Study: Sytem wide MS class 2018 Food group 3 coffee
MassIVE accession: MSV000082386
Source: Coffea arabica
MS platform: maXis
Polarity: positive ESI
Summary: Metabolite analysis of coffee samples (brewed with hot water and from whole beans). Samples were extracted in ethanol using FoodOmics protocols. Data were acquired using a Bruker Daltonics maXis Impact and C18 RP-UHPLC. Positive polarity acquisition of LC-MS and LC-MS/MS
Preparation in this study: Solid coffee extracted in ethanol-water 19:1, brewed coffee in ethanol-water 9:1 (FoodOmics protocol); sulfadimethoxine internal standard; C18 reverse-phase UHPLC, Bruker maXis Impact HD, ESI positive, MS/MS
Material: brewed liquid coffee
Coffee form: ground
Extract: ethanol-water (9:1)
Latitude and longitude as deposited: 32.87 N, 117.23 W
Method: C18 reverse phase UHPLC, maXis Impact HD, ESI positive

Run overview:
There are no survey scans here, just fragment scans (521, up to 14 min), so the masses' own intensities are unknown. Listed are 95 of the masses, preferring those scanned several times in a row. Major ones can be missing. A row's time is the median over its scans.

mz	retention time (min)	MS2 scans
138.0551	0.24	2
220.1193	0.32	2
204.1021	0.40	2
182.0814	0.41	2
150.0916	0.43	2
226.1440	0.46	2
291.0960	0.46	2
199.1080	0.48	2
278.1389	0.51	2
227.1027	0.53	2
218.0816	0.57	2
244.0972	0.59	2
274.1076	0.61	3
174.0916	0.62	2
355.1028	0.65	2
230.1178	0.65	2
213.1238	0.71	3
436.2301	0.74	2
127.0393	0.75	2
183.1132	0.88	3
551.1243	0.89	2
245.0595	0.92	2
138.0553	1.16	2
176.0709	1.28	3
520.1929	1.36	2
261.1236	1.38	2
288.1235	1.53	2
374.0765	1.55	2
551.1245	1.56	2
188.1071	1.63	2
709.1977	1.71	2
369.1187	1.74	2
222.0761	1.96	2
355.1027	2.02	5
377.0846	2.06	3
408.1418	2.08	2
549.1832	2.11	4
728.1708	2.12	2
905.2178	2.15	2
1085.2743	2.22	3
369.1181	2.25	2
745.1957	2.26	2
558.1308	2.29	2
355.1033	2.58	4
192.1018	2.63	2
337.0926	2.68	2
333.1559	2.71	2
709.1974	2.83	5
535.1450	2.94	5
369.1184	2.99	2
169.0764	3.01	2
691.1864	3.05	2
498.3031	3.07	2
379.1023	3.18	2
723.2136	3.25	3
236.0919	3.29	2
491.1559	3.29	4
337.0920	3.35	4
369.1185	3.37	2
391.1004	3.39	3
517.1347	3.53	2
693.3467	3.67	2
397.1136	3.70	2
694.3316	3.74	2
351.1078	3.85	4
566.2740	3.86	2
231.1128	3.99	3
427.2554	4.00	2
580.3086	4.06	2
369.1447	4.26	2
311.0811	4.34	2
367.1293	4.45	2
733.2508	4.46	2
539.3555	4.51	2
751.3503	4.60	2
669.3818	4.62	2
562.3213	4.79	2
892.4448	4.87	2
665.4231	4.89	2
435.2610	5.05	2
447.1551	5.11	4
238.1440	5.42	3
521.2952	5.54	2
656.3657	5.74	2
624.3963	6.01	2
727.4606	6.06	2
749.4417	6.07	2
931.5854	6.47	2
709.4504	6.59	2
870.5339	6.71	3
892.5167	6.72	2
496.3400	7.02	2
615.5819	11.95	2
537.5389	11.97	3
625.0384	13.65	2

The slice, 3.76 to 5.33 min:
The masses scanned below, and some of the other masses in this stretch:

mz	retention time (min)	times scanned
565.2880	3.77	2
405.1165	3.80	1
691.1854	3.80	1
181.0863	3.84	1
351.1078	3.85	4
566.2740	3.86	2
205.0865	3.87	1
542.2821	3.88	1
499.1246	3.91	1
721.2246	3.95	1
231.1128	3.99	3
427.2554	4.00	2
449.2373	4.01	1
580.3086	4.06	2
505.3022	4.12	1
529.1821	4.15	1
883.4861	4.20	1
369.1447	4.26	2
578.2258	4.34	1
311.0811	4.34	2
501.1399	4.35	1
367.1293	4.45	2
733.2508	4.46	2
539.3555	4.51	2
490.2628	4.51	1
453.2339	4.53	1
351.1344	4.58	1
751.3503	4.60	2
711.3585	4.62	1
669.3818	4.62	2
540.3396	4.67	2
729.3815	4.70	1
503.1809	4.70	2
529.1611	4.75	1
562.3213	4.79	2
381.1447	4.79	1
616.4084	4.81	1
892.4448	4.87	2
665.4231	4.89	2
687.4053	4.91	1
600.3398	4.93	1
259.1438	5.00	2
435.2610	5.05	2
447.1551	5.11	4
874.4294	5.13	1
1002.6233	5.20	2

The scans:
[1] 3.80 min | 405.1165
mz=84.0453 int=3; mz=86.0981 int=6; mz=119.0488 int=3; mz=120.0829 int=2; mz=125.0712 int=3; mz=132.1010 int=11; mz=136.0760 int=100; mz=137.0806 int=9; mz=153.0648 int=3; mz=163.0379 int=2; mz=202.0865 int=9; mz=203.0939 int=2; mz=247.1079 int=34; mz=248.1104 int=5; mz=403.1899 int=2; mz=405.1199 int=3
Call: The ion is C18H22NaO9+. Another ion of the same compound would help confirm this. Some main peaks are unassigned, so the spectrum may be mixed.

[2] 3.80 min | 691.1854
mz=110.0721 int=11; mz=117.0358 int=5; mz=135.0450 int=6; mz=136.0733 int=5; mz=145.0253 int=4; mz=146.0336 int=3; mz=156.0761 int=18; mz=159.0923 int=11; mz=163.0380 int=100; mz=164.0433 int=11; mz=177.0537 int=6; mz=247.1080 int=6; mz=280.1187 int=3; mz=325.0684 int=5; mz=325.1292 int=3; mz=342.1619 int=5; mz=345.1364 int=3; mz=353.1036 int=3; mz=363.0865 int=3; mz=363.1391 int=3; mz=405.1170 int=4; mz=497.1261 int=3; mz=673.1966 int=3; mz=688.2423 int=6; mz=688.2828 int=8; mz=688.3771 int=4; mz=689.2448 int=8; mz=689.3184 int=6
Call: The ion is C32H35O17+. This scan alone may not settle the call.

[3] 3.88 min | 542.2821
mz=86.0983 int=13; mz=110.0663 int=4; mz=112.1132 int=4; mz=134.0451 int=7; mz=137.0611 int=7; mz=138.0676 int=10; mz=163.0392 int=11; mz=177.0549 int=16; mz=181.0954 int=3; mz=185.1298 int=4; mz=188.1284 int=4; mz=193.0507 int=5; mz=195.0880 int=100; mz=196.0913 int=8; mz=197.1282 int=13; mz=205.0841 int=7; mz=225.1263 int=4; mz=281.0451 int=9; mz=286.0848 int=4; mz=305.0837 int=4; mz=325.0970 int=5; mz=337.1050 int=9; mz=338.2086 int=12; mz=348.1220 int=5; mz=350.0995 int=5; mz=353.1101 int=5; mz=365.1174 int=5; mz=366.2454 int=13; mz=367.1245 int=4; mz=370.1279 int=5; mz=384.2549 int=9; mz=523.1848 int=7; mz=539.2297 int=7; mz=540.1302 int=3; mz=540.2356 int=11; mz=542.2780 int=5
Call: Likely formula C24H39N5O9 ([M+H]+, ion C24H40N5O9+). This scan alone may not settle the call.
Peak assignments: m/z 134.0451 C4H8NO4+ | m/z 138.0676 C8H10O2+• | m/z 177.0549 C10H9O3+ | m/z 185.1298 C9H17N2O2+ | m/z 195.0880 C8H11N4O2+ | m/z 197.1282 C10H17N2O2+ | m/z 281.0451 C16H9O5+ | m/z 338.2086 C17H28N3O4+ | m/z 353.1101 C14H17N4O7+ (C10H23NO2 lost) | m/z 367.1245 C15H19N4O7+ (C9H21NO2 lost) | m/z 542.2780 C24H40N5O9+ precursor

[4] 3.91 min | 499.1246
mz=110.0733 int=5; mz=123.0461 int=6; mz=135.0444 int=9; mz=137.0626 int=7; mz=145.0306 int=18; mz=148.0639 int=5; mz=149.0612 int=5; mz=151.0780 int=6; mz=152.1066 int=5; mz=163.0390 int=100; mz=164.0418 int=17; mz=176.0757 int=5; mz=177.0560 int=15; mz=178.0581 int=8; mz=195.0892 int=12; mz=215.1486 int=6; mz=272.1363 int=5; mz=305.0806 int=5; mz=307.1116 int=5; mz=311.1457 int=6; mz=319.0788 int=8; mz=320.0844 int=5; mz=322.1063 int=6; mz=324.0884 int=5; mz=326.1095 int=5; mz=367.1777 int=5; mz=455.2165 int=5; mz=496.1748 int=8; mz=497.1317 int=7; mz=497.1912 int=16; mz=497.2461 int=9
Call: Likely formula C25H22O11 ([M+H]+, ion C25H23O11+).
Structure candidates, most likely first: Isochlorogenic acid A, O=C(C=Cc1ccc(O)c(O)c1)OC1CC(O)(C(=O)O)CC(OC(=O)C=Cc2ccc(O)c(O)c2)C1O as [M+H-H2O]+, p=0.10 | 3,4-Dicaffeoyl-1,5-quinolactone, O=C(C=Cc1ccc(O)c(O)c1)OC1CC2(O)CC(OC2=O)C1OC(=O)C=Cc1ccc(O)c(O)c1 as [M+H]+, p=0.08 | Cynarin, O=C(C=Cc1ccc(O)c(O)c1)OC1CC(OC(=O)C=Cc2ccc(O)c(O)c2)(C(=O)O)CC(O)C1O as [M+H-H2O]+, p=0.05 | 3,4-di-O-caffeoylquinic acid, O=C(C=Cc1ccc(O)c(O)c1)OC1CC(O)(C(=O)O)CC(O)C1OC(=O)C=Cc1ccc(O)c(O)c1 as [M+H-H2O]+, p=0.04 | other, p=0.73
Peak assignments: m/z 135.0444 C8H7O2+ | m/z 305.0806 C19H13O4+ (C6H10O7 lost) | m/z 307.1116 C23H15O+

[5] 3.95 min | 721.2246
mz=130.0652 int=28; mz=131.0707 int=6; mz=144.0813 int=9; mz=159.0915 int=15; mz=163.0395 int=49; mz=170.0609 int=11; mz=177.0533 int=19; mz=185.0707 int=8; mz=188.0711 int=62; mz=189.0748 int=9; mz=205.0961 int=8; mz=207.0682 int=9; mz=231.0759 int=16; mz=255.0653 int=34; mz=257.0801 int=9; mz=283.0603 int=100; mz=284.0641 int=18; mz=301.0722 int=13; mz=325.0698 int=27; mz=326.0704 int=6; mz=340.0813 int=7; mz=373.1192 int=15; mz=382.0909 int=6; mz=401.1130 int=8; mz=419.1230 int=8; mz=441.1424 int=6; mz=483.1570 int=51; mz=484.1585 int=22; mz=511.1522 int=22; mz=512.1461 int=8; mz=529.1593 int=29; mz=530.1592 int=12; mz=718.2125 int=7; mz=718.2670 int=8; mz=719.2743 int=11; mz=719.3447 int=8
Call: Tentative formulas, best first: C28H41N4O16S+, score 0.12. Small ions: 159.0915 C10H11N2+, 144.0813 C10H10N+, 130.0652 C9H8N+.

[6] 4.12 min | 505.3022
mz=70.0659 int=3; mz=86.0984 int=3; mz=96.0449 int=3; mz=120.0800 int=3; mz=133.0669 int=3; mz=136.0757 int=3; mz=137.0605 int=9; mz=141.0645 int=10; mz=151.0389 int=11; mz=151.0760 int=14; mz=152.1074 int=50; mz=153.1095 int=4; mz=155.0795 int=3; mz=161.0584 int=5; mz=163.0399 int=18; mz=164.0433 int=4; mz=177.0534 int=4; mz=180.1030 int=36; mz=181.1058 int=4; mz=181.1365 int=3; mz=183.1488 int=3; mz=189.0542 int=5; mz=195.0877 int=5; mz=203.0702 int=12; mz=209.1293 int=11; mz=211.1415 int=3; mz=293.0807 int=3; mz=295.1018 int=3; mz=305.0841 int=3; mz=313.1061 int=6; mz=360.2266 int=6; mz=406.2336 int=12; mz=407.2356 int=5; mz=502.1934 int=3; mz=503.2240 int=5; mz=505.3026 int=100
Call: Small ions: 152.1074 C9H14NO+, 151.0760 C9H11O2+, 151.0389 C8H7O3+, 137.0605 C8H9O2+, 136.0757 C8H10NO+, 96.0449 C5H6NO+.

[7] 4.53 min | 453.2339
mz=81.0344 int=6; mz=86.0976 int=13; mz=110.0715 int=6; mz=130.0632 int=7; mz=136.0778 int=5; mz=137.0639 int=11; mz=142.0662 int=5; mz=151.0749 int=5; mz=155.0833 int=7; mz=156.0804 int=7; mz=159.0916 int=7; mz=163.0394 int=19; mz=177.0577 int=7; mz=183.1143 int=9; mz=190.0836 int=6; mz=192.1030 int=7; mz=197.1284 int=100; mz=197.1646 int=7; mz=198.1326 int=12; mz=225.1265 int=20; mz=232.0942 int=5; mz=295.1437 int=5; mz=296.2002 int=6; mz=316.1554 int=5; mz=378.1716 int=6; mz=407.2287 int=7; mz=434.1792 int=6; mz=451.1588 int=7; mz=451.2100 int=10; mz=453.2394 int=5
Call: Small ions: 159.0916 C10H11N2+, 110.0715 C5H8N3+.

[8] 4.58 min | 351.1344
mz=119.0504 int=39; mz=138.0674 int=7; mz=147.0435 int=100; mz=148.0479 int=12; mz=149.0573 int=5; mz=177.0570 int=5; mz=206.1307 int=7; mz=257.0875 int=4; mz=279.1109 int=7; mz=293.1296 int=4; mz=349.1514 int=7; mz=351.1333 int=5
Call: Tentatively O=C(C=Cc1ccc(O)cc1)NC(Cc1c[nH]c2ccccc12)C(=O)O or a related isomer (C20H18N2O4, [M+H]+).
Structure candidates for C20H18N2O4 [M+H]+, most likely first: O=C(C=Cc1ccc(O)cc1)NC(Cc1c[nH]c2ccccc12)C(=O)O, p=0.35 | NC(Cc1c[nH]c2ccccc12)C(=O)OC(=O)C=Cc1ccc(O)cc1, p=0.05 | other, p=0.60
Peak assignments: m/z 119.0504 C8H7O+ | m/z 147.0435 C9H7O2+ | m/z 293.1296 C18H17N2O2+ (C2H2O2 lost) | m/z 351.1333 C20H19N2O4+ precursor

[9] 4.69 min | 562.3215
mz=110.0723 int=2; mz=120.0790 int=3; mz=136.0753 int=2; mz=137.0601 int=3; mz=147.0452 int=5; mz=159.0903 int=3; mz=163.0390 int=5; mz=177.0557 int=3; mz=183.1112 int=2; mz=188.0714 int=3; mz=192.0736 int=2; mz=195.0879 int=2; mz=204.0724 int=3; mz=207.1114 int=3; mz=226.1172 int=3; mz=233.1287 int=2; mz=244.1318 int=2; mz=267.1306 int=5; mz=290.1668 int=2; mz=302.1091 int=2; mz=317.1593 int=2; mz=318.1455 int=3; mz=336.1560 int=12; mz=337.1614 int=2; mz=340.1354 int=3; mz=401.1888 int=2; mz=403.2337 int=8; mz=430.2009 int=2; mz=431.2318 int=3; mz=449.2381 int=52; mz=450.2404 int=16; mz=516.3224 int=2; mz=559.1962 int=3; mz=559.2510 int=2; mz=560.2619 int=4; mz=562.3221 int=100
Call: Likely formula C26H45N5O7 ([M+Na]+, ion C26H45N5NaO7+).
Peak assignments: m/z 110.0723 C5H8N3+ | m/z 120.0790 C6H11NNa+ | m/z 137.0601 C8H9O2+ | m/z 147.0452 C9H7O2+ | m/z 159.0903 C8H12N2Na+ | m/z 177.0557 C10H9O3+ | m/z 183.1112 C7H16N2NaO2+ | m/z 188.0714 C11H10NO2+ | m/z 204.0724 C5H10N5O4+ | m/z 207.1114 C9H16N2NaO2+ | m/z 226.1172 C8H17N3NaO3+ | m/z 233.1287 C13H17N2O2+ | m/z 267.1306 C8H19N4O6+ | m/z 318.1455 C16H20N3O4+ | m/z 336.1560 C16H22N3O5+ | m/z 449.2381 C20H34N4NaO6+ (C6H11NO lost) | m/z 562.3221 C26H45N5NaO7+ precursor

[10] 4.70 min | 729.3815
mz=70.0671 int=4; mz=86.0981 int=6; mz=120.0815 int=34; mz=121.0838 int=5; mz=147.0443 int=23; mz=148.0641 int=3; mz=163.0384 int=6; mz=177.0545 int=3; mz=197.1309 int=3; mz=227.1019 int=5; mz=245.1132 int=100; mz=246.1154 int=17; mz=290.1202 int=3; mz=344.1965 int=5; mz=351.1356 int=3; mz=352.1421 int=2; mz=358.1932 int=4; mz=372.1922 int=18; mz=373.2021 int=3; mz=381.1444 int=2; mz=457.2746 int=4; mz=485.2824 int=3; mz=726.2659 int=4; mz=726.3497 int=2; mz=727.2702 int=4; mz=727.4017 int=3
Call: Likely formula C36H52N6O10 ([M+H]+, ion C36H53N6O10+). Likely class: Polypeptides.
Peak assignments: m/z 120.0815 C8H10N+ | m/z 147.0443 C9H7O2+ | m/z 245.1132 C10H17N2O5+ | m/z 372.1922 C20H26N3O4+

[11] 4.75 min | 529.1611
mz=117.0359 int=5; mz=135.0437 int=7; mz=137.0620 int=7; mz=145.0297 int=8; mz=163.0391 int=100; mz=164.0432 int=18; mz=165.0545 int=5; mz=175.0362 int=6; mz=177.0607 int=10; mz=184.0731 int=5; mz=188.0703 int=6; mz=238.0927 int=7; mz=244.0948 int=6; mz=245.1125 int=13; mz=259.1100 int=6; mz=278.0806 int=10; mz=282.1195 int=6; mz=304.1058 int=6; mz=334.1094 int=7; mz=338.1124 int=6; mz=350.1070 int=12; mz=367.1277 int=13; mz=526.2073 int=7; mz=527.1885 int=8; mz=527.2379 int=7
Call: Ion formula probably C29H25N2O8+.
Peak assignments: m/z 135.0437 C8H7O2+ | m/z 165.0545 C9H9O3+ | m/z 175.0362 C5H7N2O5+ | m/z 188.0703 C11H10NO2+

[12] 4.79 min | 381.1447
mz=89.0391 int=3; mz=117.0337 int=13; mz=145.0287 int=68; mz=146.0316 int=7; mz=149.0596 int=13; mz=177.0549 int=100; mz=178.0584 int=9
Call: Likely COc1cc(C=CC(=O)NC(Cc2c[nH]c3ccccc23)C(=O)O)ccc1O or a close isomer (C21H20N2O5, [M+H]+).
Structure candidates for C21H20N2O5 [M+H]+, most likely first: COc1cc(C=CC(=O)NC(Cc2c[nH]c3ccccc23)C(=O)O)ccc1O, p=0.45 | COc1cc(C=CC(=O)OC(=O)C(N)Cc2c[nH]c3ccccc23)ccc1O (in silico), p=0.05 | other, p=0.50
Peak assignments: m/z 117.0337 C8H5O+ | m/z 145.0287 C9H5O2+ | m/z 149.0596 C9H9O2+ | m/z 177.0549 C10H9O3+

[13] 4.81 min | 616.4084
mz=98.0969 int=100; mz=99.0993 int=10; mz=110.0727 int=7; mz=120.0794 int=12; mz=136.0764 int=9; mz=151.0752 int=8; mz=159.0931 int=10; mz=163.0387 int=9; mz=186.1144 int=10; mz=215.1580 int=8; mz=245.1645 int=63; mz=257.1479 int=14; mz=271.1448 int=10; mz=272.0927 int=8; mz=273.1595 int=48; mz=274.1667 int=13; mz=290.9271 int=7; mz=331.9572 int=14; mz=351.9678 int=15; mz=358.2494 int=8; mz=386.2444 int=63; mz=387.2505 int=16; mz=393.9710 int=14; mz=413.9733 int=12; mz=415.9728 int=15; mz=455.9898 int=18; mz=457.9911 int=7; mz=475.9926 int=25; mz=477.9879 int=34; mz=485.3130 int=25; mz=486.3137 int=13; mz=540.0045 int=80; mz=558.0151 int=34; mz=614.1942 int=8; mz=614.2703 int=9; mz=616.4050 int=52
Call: Small ions: 136.0764 C8H10NO+, 98.0969 C6H12N+.

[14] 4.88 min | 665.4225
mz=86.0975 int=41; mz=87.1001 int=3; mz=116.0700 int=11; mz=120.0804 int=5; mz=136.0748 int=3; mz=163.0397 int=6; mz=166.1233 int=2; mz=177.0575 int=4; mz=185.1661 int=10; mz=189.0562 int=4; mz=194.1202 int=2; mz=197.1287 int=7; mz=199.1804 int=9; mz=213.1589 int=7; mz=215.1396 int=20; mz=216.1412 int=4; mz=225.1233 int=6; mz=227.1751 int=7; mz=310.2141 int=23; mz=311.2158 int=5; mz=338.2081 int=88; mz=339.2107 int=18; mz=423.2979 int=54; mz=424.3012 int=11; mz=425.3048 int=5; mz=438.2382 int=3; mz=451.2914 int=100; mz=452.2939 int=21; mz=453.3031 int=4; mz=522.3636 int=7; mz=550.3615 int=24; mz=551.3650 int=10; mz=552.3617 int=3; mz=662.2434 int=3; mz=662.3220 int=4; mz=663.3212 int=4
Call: Likely formula C33H56N6O8 ([M+H]+, ion C33H57N6O8+).
Peak assignments: m/z 86.0975 C5H12N+ | m/z 116.0700 C5H10NO2+ | m/z 120.0804 C8H10N+ | m/z 185.1661 C10H21N2O+ | m/z 197.1287 C10H17N2O2+ | m/z 199.1804 C11H23N2O+ | m/z 215.1396 C10H19N2O3+ | m/z 225.1233 C11H17N2O3+ | m/z 227.1751 C12H23N2O2+ | m/z 310.2141 C18H30O4+• | m/z 338.2081 C17H28N3O4+ | m/z 423.2979 C22H39N4O4+ | m/z 451.2914 C23H39N4O5+ | m/z 453.3031 C18H41N6O7+ | m/z 550.3615 C28H48N5O6+ (C5H9NO2 lost)

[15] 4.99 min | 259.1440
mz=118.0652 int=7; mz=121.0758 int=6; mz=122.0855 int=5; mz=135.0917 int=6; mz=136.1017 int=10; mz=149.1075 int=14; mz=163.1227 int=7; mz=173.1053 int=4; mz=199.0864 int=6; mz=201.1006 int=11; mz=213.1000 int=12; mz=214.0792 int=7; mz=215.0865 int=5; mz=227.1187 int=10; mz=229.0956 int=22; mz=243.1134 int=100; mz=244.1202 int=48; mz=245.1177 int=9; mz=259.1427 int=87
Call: Small ions: 149.1075 C9H13N2+, 135.0917 C8H11N2+, 121.0758 C7H9N2+, 118.0652 C8H8N+.

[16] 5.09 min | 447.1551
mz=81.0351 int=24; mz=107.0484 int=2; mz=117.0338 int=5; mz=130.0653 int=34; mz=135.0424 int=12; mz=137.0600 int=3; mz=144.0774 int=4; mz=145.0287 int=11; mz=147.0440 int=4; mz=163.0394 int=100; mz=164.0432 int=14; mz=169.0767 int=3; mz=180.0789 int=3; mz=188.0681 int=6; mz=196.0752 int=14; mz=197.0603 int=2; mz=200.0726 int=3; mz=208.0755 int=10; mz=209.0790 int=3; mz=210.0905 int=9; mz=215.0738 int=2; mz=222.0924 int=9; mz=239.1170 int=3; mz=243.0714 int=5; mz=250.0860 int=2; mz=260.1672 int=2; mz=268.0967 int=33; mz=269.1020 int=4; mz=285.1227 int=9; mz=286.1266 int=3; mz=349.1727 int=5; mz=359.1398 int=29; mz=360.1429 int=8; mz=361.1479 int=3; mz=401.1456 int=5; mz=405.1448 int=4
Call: Likely formula C25H22N2O6 ([M+H]+, ion C25H23N2O6+). Likely class: Carboxylic acids and derivatives.
Structure candidates for C25H22N2O6 [M+H]+, most likely first: O=C(O)C(Cc1c[nH]c2ccccc12)N(Cc1ccco1)C(=O)C=Cc1ccc(O)c(O)c1 (in silico), p=0.19 | other, p=0.81
Peak assignments: m/z 117.0338 C8H5O+ | m/z 130.0653 C9H8N+ | m/z 145.0287 C9H5O2+ | m/z 196.0752 C13H10NO+ | m/z 208.0755 C14H10NO+ | m/z 222.0924 C15H12NO+ | m/z 268.0967 C16H14NO3+ (C9H9NO3 lost) | m/z 359.1398 C22H19N2O3+ (C3H4O3 lost)

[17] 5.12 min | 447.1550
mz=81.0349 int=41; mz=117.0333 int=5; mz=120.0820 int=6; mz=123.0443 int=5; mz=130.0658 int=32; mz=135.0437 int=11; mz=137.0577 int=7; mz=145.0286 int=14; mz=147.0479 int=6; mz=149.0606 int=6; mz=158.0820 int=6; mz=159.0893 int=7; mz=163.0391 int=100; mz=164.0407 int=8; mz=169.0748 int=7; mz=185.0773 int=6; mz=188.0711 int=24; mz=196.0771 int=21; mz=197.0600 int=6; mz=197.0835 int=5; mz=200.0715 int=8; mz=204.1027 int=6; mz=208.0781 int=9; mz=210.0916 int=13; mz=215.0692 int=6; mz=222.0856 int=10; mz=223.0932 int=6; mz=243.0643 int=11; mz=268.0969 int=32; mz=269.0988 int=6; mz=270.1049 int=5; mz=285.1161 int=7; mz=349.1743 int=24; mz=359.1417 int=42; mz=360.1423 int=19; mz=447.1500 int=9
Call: Likely formula C25H22N2O6 ([M+H]+, ion C25H23N2O6+). Likely class: Carboxylic acids and derivatives.
Structure candidates for C25H22N2O6 [M+H]+, most likely first: O=C(O)C(Cc1c[nH]c2ccccc12)N(Cc1ccco1)C(=O)C=Cc1ccc(O)c(O)c1 (in silico), p=0.19 | other, p=0.81
Peak assignments: m/z 117.0333 C8H5O+ | m/z 123.0443 C7H7O2+ | m/z 130.0658 C9H8N+ | m/z 135.0437 C8H7O2+ | m/z 145.0286 C9H5O2+ | m/z 149.0606 C9H9O2+ | m/z 158.0820 C7H12NO3+ | m/z 188.0711 C11H10NO2+ | m/z 197.0600 C13H9O2+ | m/z 200.0715 C12H10NO2+ | m/z 204.1027 C12H14NO2+ | m/z 210.0916 C14H12NO+ | m/z 268.0969 C16H14NO3+ (C9H9NO3 lost)

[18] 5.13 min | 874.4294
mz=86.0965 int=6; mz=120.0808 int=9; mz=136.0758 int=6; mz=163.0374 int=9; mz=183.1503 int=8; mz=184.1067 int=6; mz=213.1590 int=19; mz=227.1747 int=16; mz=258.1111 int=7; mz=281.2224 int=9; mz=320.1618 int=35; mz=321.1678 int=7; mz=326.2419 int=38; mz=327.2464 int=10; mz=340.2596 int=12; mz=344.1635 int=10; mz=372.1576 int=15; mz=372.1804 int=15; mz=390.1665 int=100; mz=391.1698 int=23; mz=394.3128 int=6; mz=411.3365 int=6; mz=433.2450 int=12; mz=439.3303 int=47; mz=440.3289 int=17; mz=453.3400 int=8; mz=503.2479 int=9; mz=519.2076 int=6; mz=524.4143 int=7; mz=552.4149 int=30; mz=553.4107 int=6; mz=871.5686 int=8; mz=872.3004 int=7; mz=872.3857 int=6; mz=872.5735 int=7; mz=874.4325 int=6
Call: Small ions: 136.0758 C8H10NO+, 120.0808 C8H10N+, 86.0965 C5H12N+.

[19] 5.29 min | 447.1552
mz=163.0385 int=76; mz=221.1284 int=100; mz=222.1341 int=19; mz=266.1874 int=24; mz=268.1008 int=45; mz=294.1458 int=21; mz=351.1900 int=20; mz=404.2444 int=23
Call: The ion is C25H23N2O6+. This scan alone may not settle the call.

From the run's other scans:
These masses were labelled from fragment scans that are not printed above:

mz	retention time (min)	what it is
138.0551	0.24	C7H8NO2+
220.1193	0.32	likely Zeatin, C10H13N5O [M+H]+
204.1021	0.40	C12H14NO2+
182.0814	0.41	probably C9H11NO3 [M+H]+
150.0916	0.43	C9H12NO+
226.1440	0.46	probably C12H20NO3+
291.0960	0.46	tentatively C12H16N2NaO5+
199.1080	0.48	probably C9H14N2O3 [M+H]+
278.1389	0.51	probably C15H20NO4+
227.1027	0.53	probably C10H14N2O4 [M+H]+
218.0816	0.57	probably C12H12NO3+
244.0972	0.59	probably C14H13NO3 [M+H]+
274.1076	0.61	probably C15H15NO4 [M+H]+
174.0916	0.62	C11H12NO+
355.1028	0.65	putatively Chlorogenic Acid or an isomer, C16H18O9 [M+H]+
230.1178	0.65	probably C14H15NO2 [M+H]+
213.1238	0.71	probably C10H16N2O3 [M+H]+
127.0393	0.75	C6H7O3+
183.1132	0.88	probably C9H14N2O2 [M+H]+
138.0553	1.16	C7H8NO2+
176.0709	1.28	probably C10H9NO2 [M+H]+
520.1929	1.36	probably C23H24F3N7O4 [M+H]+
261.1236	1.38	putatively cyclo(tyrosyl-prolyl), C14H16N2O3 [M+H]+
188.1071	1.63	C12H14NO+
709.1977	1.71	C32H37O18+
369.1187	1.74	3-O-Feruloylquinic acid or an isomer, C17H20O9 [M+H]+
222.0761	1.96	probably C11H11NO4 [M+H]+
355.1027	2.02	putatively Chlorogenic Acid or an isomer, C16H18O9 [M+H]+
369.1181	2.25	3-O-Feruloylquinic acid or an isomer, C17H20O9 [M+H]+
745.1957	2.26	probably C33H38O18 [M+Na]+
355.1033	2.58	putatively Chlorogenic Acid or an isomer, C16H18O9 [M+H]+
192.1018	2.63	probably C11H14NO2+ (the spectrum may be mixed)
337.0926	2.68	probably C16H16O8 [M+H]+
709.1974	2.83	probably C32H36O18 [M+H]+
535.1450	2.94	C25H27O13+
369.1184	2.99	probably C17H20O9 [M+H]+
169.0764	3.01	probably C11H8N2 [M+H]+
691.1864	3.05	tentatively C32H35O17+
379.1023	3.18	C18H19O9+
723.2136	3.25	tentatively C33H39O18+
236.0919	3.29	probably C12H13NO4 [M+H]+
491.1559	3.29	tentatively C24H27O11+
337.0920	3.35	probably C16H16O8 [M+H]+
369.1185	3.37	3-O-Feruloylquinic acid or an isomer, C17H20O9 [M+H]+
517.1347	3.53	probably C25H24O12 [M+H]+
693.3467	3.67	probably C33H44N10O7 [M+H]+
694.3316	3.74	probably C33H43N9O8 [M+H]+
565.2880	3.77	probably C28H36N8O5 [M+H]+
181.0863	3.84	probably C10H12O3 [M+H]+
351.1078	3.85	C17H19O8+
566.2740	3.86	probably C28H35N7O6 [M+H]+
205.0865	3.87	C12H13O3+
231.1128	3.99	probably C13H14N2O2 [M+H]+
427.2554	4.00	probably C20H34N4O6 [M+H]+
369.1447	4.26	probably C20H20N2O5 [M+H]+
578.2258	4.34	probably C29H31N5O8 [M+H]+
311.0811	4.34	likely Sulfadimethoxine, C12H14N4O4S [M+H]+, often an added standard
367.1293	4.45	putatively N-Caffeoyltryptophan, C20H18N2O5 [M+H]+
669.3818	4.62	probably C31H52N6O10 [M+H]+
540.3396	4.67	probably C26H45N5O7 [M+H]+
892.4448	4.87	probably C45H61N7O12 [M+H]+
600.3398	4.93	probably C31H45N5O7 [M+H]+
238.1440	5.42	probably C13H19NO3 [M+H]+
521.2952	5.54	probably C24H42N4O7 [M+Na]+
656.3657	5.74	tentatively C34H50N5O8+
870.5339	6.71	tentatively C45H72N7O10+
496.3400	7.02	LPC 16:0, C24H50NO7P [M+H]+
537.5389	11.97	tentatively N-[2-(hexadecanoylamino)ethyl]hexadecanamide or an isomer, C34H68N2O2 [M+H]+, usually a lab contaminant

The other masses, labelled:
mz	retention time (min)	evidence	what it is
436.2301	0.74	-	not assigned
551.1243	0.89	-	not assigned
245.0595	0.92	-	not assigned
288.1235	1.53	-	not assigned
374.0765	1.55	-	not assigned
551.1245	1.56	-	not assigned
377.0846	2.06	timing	probably [M+Na]+ of the molecule that gives 355.1027 (putatively Chlorogenic Acid or an isomer)
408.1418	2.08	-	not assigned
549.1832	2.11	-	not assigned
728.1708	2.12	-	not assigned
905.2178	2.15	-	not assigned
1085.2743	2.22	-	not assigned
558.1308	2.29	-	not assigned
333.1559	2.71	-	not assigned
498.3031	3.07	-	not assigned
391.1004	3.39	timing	probably [M+Na]+ of the molecule that gives 369.1185 (3-O-Feruloylquinic acid or an isomer)
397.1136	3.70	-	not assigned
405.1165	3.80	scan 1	probably C18H22NaO9+ (the spectrum may be mixed)
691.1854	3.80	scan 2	probably C32H35O17+
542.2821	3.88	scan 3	probably C24H39N5O9 [M+H]+
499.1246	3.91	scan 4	probably C25H22O11 [M+H]+
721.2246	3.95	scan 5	not assigned
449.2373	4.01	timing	probably [M+Na]+ of the molecule that gives 427.2554 (C20H34N4O6)
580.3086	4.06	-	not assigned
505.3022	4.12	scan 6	not assigned
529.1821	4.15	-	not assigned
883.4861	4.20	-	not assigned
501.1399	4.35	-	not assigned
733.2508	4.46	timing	probably [2M+H]+ of the molecule that gives 367.1293 (putatively N-Caffeoyltryptophan)
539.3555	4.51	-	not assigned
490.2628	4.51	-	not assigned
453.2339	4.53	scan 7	not assigned
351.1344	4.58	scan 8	tentatively O=C(C=Cc1ccc(O)cc1)NC(Cc1c[nH]c2ccccc12)C(=O)O or an isomer, C20H18N2O4 [M+H]+
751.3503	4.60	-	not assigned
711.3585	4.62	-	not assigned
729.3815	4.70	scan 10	probably C36H52N6O10 [M+H]+
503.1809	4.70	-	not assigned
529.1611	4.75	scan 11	tentatively C29H25N2O8+
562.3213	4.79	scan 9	probably C26H45N5O7 [M+Na]+
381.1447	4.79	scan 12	likely COc1cc(C=CC(=O)NC(Cc2c[nH]c3ccccc23)C(=O)O)ccc1O or an isomer, C21H20N2O5 [M+H]+
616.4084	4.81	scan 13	not assigned
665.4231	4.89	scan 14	probably C33H56N6O8 [M+H]+
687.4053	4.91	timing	probably [M+Na]+ of the molecule that gives 665.4231 (C33H56N6O8)
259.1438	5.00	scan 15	not assigned
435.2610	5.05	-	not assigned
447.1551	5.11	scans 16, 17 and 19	probably C25H22N2O6 [M+H]+
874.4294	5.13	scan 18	not assigned
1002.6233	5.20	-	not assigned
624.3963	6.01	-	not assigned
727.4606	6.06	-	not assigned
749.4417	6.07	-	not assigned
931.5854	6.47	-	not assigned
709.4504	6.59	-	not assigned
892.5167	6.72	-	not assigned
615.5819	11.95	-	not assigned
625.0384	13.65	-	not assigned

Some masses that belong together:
- At 2.02 min, 2 masses probably come from one molecule, putatively Chlorogenic Acid or an isomer (C16H18O9): 355.1027 [M+H]+ and 377.0846 [M+Na]+.
- At 3.37 min, 2 masses probably come from one molecule, 3-O-Feruloylquinic acid or an isomer (C17H20O9): 369.1185 [M+H]+ and 391.1004 [M+Na]+.
- At 4.00 min, 2 masses probably come from one molecule, C20H34N4O6: 427.2554 [M+H]+ and 449.2373 [M+Na]+.
- At 4.45 min, 2 masses probably come from one molecule, putatively N-Caffeoyltryptophan (C20H18N2O5): 367.1293 [M+H]+ and 733.2508 [2M+H]+.
- At 4.89 min, 2 masses probably come from one molecule, C33H56N6O8: 665.4231 [M+H]+ and 687.4053 [M+Na]+.